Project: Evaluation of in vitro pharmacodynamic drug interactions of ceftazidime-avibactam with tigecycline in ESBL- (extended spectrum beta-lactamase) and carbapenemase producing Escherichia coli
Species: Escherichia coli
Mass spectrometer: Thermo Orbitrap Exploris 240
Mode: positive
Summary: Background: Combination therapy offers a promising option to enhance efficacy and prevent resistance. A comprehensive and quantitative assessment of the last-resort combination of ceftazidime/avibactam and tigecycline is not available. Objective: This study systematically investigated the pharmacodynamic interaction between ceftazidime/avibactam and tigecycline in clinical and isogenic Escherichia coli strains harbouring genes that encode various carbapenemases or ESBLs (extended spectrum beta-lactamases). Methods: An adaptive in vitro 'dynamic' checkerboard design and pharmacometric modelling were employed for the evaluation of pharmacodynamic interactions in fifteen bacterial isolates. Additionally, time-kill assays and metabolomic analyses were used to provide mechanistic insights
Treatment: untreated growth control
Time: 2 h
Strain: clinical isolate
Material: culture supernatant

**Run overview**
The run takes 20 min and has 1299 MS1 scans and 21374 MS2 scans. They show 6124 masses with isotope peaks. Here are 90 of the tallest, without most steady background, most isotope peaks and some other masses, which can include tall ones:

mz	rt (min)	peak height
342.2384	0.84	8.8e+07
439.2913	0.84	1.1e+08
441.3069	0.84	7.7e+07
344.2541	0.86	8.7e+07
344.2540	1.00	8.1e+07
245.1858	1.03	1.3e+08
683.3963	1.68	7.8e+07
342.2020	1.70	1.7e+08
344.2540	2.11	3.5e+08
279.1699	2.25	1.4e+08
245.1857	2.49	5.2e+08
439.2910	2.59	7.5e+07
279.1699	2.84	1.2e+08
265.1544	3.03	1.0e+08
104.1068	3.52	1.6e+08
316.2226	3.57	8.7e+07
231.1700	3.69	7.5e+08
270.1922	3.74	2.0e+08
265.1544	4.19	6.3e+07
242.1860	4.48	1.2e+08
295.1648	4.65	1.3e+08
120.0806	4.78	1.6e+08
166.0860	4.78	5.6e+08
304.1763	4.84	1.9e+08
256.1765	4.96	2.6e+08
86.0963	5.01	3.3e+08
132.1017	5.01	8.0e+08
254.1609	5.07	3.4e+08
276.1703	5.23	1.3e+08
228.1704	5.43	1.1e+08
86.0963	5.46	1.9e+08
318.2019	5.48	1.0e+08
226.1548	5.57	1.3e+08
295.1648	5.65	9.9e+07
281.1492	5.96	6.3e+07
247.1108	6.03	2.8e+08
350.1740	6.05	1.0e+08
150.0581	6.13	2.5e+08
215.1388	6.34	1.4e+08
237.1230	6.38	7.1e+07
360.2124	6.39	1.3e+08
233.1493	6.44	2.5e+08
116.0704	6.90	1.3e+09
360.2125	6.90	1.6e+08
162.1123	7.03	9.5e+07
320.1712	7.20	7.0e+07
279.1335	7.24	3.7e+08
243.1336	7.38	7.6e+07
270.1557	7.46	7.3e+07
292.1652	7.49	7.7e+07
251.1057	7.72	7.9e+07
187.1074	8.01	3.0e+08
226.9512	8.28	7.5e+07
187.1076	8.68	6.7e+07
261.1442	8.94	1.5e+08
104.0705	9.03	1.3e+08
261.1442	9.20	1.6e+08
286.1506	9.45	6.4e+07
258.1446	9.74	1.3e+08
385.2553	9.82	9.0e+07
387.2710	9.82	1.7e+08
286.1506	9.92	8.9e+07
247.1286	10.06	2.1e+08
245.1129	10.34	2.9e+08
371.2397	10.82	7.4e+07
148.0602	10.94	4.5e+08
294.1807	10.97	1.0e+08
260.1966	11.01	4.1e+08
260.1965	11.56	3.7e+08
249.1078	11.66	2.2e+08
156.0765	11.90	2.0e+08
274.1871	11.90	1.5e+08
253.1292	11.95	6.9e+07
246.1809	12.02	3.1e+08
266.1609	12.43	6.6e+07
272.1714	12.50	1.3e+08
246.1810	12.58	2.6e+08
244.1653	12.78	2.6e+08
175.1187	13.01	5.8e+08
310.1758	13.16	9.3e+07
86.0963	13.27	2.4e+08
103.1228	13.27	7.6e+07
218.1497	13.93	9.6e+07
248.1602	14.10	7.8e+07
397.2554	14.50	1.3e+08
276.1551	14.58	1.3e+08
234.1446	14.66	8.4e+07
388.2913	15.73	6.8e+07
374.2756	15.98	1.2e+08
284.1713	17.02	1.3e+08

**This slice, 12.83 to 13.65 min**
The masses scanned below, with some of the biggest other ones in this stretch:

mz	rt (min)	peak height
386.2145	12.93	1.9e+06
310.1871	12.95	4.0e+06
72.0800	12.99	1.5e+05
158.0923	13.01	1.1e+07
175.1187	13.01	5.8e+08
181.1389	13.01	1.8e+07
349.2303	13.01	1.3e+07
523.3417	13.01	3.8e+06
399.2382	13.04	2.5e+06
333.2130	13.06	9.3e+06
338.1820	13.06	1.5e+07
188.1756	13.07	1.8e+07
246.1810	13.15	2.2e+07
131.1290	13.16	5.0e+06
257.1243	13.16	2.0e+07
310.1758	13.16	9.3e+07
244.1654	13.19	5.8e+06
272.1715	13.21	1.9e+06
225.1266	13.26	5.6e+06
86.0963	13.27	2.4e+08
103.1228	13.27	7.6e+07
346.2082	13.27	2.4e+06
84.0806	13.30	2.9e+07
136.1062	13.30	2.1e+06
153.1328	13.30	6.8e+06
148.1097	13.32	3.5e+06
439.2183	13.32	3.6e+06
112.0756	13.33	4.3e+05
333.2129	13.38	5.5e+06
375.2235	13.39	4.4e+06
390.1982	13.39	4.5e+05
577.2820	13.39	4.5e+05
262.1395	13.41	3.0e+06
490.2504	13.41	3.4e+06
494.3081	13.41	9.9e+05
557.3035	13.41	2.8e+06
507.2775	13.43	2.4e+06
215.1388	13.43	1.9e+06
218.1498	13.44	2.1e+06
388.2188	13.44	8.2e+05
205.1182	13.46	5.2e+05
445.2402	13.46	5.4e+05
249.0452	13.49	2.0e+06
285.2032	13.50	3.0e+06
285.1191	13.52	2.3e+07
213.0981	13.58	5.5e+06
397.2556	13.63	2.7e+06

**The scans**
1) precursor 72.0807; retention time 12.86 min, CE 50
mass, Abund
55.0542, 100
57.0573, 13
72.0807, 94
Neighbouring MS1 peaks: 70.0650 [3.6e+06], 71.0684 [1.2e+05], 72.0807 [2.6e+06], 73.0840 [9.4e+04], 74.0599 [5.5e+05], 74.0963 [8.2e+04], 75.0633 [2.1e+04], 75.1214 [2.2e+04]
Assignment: Ion formula C4H10N+; adduct and structure open. Possibly formed in the source. Estimated probability 1.00.
Peak assignments: 72.0807 C4H10N+ precursor; 55.0542 C4H7+ loss of NH3

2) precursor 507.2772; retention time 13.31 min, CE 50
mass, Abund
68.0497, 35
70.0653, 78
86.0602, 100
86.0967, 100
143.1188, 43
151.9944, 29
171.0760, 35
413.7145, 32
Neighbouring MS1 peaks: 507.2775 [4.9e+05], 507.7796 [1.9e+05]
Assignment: Ion formula C20H39N6O9+; adduct and structure open. Another ion of the same compound would help confirm this. Estimated probability 0.97.
Peak assignments: 171.0760 C7H11N2O3+; 143.1188 C7H15N2O+; 86.0967 C5H12N+; 86.0602 C4H8NO+; 70.0653 C4H8N+; 68.0497 C4H6N+

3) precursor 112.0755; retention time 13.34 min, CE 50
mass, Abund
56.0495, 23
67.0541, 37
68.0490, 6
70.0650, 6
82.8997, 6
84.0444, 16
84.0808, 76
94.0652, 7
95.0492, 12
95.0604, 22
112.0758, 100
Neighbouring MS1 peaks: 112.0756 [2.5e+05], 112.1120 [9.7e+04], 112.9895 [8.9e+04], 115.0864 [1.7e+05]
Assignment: Ion formula C6H10NO+; adduct and structure open. Estimated probability 1.00.
Peak assignments: 112.0758 C6H10NO+ precursor; 95.0492 C6H7O+ loss of NH3; 94.0652 C6H8N+ loss of H2O; 84.0808 C5H10N+ loss of CO; 84.0444 C4H6NO+ loss of C2H4; 70.0650 C4H8N+ loss of C2H2O; 68.0490 C4H6N+ loss of C2H4O; 67.0541 C5H7+ loss of CH3NO; 56.0495 C3H6N+ loss of C3H4O

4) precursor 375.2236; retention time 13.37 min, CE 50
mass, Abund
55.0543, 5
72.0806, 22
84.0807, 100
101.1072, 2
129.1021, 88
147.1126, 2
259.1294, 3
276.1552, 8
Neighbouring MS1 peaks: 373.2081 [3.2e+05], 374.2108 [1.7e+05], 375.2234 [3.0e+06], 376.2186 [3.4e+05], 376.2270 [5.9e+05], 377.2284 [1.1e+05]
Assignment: C16H31N4O6+; most likely C16H30N4O6 as [M+H]+. No structure assigned. Estimated probability 0.98.
Peak assignments: 276.1552 C11H22N3O5+ loss of C5H9NO; 129.1021 C6H13N2O+; 84.0807 C5H10N+; 72.0806 C4H10N+; 55.0543 C4H7+
Chance of each structure for C16H30N4O6 [M+H]+: Lys-Glu-Val, CC(C)C(NC(=O)C(CCC(=O)O)NC(=O)C(N)CCCCN)C(=O)O (0.49); Glu-Lys-Val, CC(C)C(NC(=O)C(CCCCN)NC(=O)C(N)CCC(=O)O)C(=O)O (0.04); something else (0.47)

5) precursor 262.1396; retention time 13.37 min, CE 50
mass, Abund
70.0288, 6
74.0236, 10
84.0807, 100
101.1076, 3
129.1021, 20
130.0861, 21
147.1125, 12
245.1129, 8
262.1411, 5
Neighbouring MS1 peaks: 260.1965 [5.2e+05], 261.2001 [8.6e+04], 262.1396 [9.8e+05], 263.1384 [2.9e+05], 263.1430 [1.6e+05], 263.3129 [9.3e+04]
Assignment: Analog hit: Lysyl-serine | NCCCCC(N)C(=O)NC(CO)C(=O)O | [M+H]+ | delta +27.9949 | +CO. Likely C10H19N3O5, observed as [M+H]+. The scaffold is a hypothesis.
Peak assignments: 262.1411 C10H20N3O5+ precursor; 245.1129 C10H17N2O5+ loss of NH3; 147.1125 C6H15N2O2+ loss of C4H5NO3; 130.0861 C6H12NO2+ loss of C4H8N2O3; 129.1021 C6H13N2O+ loss of C4H7NO4; 101.1076 C5H13N2+ loss of C5H7NO5; 84.0807 C5H10N+ loss of C5H10N2O5

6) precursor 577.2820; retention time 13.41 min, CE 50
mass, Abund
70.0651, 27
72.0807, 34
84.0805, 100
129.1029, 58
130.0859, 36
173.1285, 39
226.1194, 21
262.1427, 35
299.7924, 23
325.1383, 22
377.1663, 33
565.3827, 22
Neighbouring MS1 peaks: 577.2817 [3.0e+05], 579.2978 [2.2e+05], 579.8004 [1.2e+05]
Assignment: C23H41N6O11+; most likely C23H40N6O11 as [M+H]+. No structure assigned. Estimated probability 0.97. Likely class: Carboxylic acids and derivatives.
Peak assignments: 377.1663 C14H25N4O8+; 325.1383 C15H21N2O6+; 262.1427 C15H20NO3+; 173.1285 C8H17N2O2+; 130.0859 C6H12NO2+; 129.1029 C6H13N2O+; 84.0805 C5H10N+; 72.0807 C4H10N+; 70.0651 C4H8N+
Chance of each structure for C23H40N6O11 [M+H]+: CC(C)C(NC(=O)C(N)C(C)O)C(=O)NC(CC(=O)O)C(=O)NC(CC(=O)O)C(=O)NC(CCCCN)C(=O)O (in silico) (0.16); something else (0.84)

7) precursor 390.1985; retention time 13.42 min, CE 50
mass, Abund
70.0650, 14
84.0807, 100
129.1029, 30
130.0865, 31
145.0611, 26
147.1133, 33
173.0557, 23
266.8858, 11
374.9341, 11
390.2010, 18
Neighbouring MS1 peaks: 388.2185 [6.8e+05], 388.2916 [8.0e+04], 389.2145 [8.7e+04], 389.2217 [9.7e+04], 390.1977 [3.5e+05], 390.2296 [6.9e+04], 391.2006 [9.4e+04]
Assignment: C15H28N5O7+; most likely C15H27N5O7 as [M+H]+. No structure assigned. Estimated probability 0.99. Likely class: Polypeptides.
Peak assignments: 390.2010 C15H28N5O7+ precursor; 173.0557 C6H9N2O4+; 147.1133 C6H15N2O2+; 145.0611 C5H9N2O3+; 130.0865 C6H12NO2+; 129.1029 C6H13N2O+; 84.0807 C5H10N+; 70.0650 C4H8N+

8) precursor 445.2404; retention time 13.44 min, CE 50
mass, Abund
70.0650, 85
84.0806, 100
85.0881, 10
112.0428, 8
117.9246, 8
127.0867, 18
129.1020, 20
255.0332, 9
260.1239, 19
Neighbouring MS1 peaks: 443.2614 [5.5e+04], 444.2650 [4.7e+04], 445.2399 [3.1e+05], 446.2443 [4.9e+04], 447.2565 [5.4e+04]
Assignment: C18H33N6O7+; most likely C18H32N6O7 as [M+H]+. No structure assigned. Estimated probability 0.98. Likely class: Polypeptides.
Peak assignments: 260.1239 C10H18N3O5+ loss of C8H15N3O2; 129.1020 C6H13N2O+; 127.0867 C6H11N2O+; 84.0806 C5H10N+; 70.0650 C4H8N+

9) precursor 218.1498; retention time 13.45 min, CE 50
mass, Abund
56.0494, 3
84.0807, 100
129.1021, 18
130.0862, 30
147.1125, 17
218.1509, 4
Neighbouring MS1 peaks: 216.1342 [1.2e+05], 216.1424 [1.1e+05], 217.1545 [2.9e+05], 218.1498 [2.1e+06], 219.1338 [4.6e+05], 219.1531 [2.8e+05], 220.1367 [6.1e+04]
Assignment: Ion formula C9H20N3O3+; adduct and structure open. Estimated probability 1.00. Likely class: Carboxylic acids and derivatives.
Peak assignments: 218.1509 C9H20N3O3+ precursor; 147.1125 C6H15N2O2+ loss of C3H5NO; 130.0862 C6H12NO2+ loss of C3H8N2O; 129.1021 C6H13N2O+ loss of C3H7NO2; 84.0807 C5H10N+ loss of C4H10N2O3

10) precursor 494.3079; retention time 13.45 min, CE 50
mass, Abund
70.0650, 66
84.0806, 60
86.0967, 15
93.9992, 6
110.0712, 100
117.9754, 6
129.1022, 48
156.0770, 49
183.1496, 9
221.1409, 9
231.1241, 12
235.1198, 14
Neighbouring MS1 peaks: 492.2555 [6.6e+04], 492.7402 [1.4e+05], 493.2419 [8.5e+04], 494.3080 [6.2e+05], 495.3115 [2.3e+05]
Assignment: Ion formula C23H40N7O5+; adduct and structure open. Estimated probability 1.00. Likely class: Polypeptides.
Peak assignments: 231.1241 C12H15N4O+; 183.1496 C10H19N2O+; 156.0770 C6H10N3O2+; 129.1022 C6H13N2O+; 110.0712 C5H8N3+; 86.0967 C5H12N+; 84.0806 C5H10N+; 70.0650 C4H8N+

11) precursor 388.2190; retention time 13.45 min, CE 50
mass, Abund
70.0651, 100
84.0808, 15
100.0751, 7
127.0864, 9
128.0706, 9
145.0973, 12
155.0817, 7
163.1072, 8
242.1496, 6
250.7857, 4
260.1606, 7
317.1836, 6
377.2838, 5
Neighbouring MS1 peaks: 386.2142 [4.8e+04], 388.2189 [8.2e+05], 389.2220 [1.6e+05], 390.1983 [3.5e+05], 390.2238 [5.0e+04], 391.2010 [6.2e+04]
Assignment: C16H30N5O6+; most likely C16H29N5O6 as [M+H]+. No structure assigned. Estimated probability 0.97. Likely class: Polypeptides.
Peak assignments: 260.1606 C11H22N3O4+ loss of C5H8N2O2; 242.1496 C11H20N3O3+ loss of C5H10N2O3; 163.1072 C6H15N2O3+; 155.0817 C7H11N2O2+; 145.0973 C6H13N2O2+; 128.0706 C6H10NO2+; 127.0864 C6H11N2O+; 100.0751 C5H10NO+; 84.0808 C5H10N+; 70.0651 C4H8N+

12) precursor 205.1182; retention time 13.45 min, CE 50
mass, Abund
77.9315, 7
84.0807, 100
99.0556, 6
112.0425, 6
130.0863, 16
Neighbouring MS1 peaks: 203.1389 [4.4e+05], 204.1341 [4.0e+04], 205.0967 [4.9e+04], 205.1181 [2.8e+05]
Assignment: Ion formula C8H17N2O4+; adduct and structure open. Estimated probability 1.00. Likely class: Carboxylic acids and derivatives.
Peak assignments: 130.0863 C6H12NO2+ loss of C2H5NO2; 99.0556 C4H7N2O+ loss of C4H10O3; 84.0807 C5H10N+ loss of C3H7NO4
Chance of each structure for C8H16N2O4 [M+H]+: CML - carboxymethyl lysine, NC(CCCCNCC(=O)O)C(=O)O (0.21); something else (0.79)

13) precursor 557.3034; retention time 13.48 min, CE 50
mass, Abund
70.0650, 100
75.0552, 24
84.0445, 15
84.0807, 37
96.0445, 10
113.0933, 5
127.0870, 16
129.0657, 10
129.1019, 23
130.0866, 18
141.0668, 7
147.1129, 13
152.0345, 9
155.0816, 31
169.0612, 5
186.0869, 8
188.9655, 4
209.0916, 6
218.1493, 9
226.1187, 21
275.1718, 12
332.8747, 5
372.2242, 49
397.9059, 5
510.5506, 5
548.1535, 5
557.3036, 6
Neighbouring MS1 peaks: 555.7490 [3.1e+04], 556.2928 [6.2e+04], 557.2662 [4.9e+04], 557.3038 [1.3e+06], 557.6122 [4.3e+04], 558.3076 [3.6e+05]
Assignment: C23H41N8O8+; most likely C23H40N8O8 as [M+H]+. No structure assigned. Estimated probability 0.99. Likely class: Carboxylic acids and derivatives.
Peak assignments: 557.3036 C23H41N8O8+ precursor; 372.2242 C16H30N5O5+ loss of C7H11N3O3; 226.1187 C10H16N3O3+; 218.1493 C9H20N3O3+; 209.0916 C10H13N2O3+; 186.0869 C7H12N3O3+; 169.0612 C7H9N2O3+; 155.0816 C7H11N2O2+; 152.0345 C7H6NO3+; 147.1129 C6H15N2O2+; 130.0866 C6H12NO2+; 129.1019 C6H13N2O+; 129.0657 C5H9N2O2+; 127.0870 C6H11N2O+; 96.0445 C5H6NO+; 84.0807 C5H10N+; 84.0445 C4H6NO+; 75.0552 C2H7N2O+; 70.0650 C4H8N+
Chance of each structure for C23H40N8O8 [M+H]+: CC(NC(=O)CNC(=O)C1CCCN1C(=O)C(CCC(N)=O)NC(=O)CN)C(=O)NC(CCCCN)C(=O)O (in silico) (0.16); something else (0.84)

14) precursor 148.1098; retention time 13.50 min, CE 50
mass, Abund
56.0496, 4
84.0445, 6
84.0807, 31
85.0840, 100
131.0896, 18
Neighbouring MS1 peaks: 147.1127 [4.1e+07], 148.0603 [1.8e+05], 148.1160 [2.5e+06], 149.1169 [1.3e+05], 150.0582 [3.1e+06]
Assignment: Low-mass fragments fit 84.0807 C5H10N+. The spectrum may be mixed.

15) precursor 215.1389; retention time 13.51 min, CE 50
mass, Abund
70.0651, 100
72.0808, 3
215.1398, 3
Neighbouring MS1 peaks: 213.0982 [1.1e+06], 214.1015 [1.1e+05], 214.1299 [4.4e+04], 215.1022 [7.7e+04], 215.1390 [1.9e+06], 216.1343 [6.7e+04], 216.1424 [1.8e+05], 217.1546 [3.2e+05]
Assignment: [M+H]+ of C10H18N2O3; a weak lead is H-Pro-Val-OH, CC(C)C(NC(=O)C1CCCN1)C(=O)O or something close to it. Estimated probability 0.68. Likely class: Carboxylic acids and derivatives.
Peak assignments: 215.1398 C10H19N2O3+ precursor; 70.0651 C4H8N+ loss of C6H11NO3
Chance of each structure for C10H18N2O3 [M+H]+: H-Pro-Val-OH, CC(C)C(NC(=O)C1CCCN1)C(=O)O (0.33); something else (0.67)

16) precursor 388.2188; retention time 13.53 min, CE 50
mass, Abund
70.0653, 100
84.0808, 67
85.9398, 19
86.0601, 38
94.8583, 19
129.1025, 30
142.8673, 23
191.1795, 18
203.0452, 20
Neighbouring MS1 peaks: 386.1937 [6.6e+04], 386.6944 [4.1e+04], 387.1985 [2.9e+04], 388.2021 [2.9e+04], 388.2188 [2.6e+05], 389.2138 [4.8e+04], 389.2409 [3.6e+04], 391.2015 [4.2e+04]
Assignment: Ion formula probably C16H30N5O6+. Estimated probability 0.53.
Peak assignments: 203.0452 C10H7N2O3+; 129.1025 C6H13N2O+; 86.0601 C4H8NO+; 84.0808 C5H10N+; 70.0653 C4H8N+

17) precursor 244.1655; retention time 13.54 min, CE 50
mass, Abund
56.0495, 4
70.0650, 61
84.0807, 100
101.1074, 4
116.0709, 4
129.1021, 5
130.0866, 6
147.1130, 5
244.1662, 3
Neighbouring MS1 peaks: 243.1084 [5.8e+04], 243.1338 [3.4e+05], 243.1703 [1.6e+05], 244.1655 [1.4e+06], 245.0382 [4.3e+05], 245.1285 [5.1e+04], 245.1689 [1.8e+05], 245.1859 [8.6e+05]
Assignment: [M+H]+ of C11H21N3O3; a weak lead is Lysylproline, NCCCCC(N)C(=O)N1CCCC1C(=O)O or something close to it. Estimated probability 0.50. Likely class: Carboxylic acids and derivatives.
Peak assignments: 244.1662 C11H22N3O3+ precursor; 147.1130 C6H15N2O2+ loss of C5H7NO; 130.0866 C6H12NO2+ loss of C5H10N2O; 129.1021 C6H13N2O+ loss of C5H9NO2; 116.0709 C5H10NO2+ loss of C6H12N2O; 84.0807 C5H10N+ loss of C6H12N2O3; 70.0650 C4H8N+ loss of C7H14N2O3
Chance of each structure for C11H21N3O3 [M+H]+: Lysylproline, NCCCCC(N)C(=O)N1CCCC1C(=O)O (0.17); prolyllysine, NCCCCC(NC(=O)C1CCCN1)C(=O)O (0.14); something else (0.69)

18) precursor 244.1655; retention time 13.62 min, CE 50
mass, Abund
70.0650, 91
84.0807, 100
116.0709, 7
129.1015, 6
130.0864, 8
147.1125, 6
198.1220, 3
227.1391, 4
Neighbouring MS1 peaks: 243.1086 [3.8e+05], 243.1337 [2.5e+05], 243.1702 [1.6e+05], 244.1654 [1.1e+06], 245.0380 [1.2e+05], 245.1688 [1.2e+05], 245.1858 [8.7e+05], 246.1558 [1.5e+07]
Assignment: [M+H]+ of C11H21N3O3; a weak lead is Lysylproline, NCCCCC(N)C(=O)N1CCCC1C(=O)O or something close to it. Estimated probability 0.50. Likely class: Carboxylic acids and derivatives.
Peak assignments: 147.1125 C6H15N2O2+ loss of C5H7NO; 130.0864 C6H12NO2+ loss of C5H10N2O; 129.1015 C6H13N2O+ loss of C5H9NO2; 116.0709 C5H10NO2+ loss of C6H12N2O; 84.0807 C5H10N+ loss of C6H12N2O3; 70.0650 C4H8N+ loss of C7H14N2O3
Chance of each structure for C11H21N3O3 [M+H]+: Lysylproline, NCCCCC(N)C(=O)N1CCCC1C(=O)O (0.17); prolyllysine, NCCCCC(NC(=O)C1CCCN1)C(=O)O (0.14); something else (0.69)

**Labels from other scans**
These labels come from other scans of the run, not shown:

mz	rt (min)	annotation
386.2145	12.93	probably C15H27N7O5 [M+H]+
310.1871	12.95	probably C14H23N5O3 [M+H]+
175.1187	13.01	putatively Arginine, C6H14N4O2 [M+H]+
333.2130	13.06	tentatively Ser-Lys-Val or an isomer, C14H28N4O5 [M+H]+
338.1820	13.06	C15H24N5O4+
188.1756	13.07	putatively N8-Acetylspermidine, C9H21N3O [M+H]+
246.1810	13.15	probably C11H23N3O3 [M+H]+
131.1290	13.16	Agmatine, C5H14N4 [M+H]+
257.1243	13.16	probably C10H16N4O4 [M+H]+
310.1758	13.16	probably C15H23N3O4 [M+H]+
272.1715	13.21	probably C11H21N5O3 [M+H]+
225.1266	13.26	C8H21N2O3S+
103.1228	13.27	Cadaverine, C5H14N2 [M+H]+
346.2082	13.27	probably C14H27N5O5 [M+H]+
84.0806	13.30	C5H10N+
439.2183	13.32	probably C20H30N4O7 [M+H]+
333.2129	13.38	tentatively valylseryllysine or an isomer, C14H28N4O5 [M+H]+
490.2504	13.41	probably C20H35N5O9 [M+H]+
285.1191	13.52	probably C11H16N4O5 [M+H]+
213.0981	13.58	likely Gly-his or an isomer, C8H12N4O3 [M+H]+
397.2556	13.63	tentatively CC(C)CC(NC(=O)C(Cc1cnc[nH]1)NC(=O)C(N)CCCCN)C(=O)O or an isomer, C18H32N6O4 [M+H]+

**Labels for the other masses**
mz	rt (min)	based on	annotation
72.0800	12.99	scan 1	C4H10N+
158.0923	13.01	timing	probably [M+H-NH3]+ of the molecule that gives 175.1187 (putatively Arginine)
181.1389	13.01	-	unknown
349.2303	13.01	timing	probably [2M+H]+ of the molecule that gives 175.1187 (putatively Arginine)
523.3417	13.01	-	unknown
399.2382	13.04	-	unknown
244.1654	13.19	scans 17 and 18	tentatively Lysylproline or an isomer, C11H21N3O3 [M+H]+
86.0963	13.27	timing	probably [M+H-NH3]+ of the molecule that gives 103.1228 (Cadaverine)
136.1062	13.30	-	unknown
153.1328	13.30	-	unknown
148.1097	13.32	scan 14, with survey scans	probably an isotope peak of 147.1126
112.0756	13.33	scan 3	C6H10NO+
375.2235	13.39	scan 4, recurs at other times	probably C16H30N4O6 [M+H]+ (perhaps background, or a peak's tail)
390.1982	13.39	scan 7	probably C15H27N5O7 [M+H]+
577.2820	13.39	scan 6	probably C23H40N6O11 [M+H]+
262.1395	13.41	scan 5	probably C10H19N3O5 [M+H]+
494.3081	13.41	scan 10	C23H40N7O5+
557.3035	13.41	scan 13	probably C23H40N8O8 [M+H]+
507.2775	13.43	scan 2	probably C20H39N6O9+
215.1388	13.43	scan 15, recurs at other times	tentatively H-Pro-Val-OH or an isomer, C10H18N2O3 [M+H]+ (perhaps background, or a peak's tail)
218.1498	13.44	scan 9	C9H20N3O3+
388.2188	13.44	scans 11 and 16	probably C16H29N5O6 [M+H]+
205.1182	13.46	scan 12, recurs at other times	C8H17N2O4+ (perhaps background, or a peak's tail)
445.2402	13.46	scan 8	probably C18H32N6O7 [M+H]+
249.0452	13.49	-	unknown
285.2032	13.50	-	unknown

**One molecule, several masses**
- At 13.01 min, 3 masses probably come from one molecule, putatively Arginine (C6H14N4O2): 175.1187 [M+H]+, 349.2303 [2M+H]+ and 158.0923 [M+H-NH3]+.
- At 13.27 min, 2 masses probably come from one molecule, Cadaverine (C5H14N2): 103.1228 [M+H]+ and 86.0963 [M+H-NH3]+.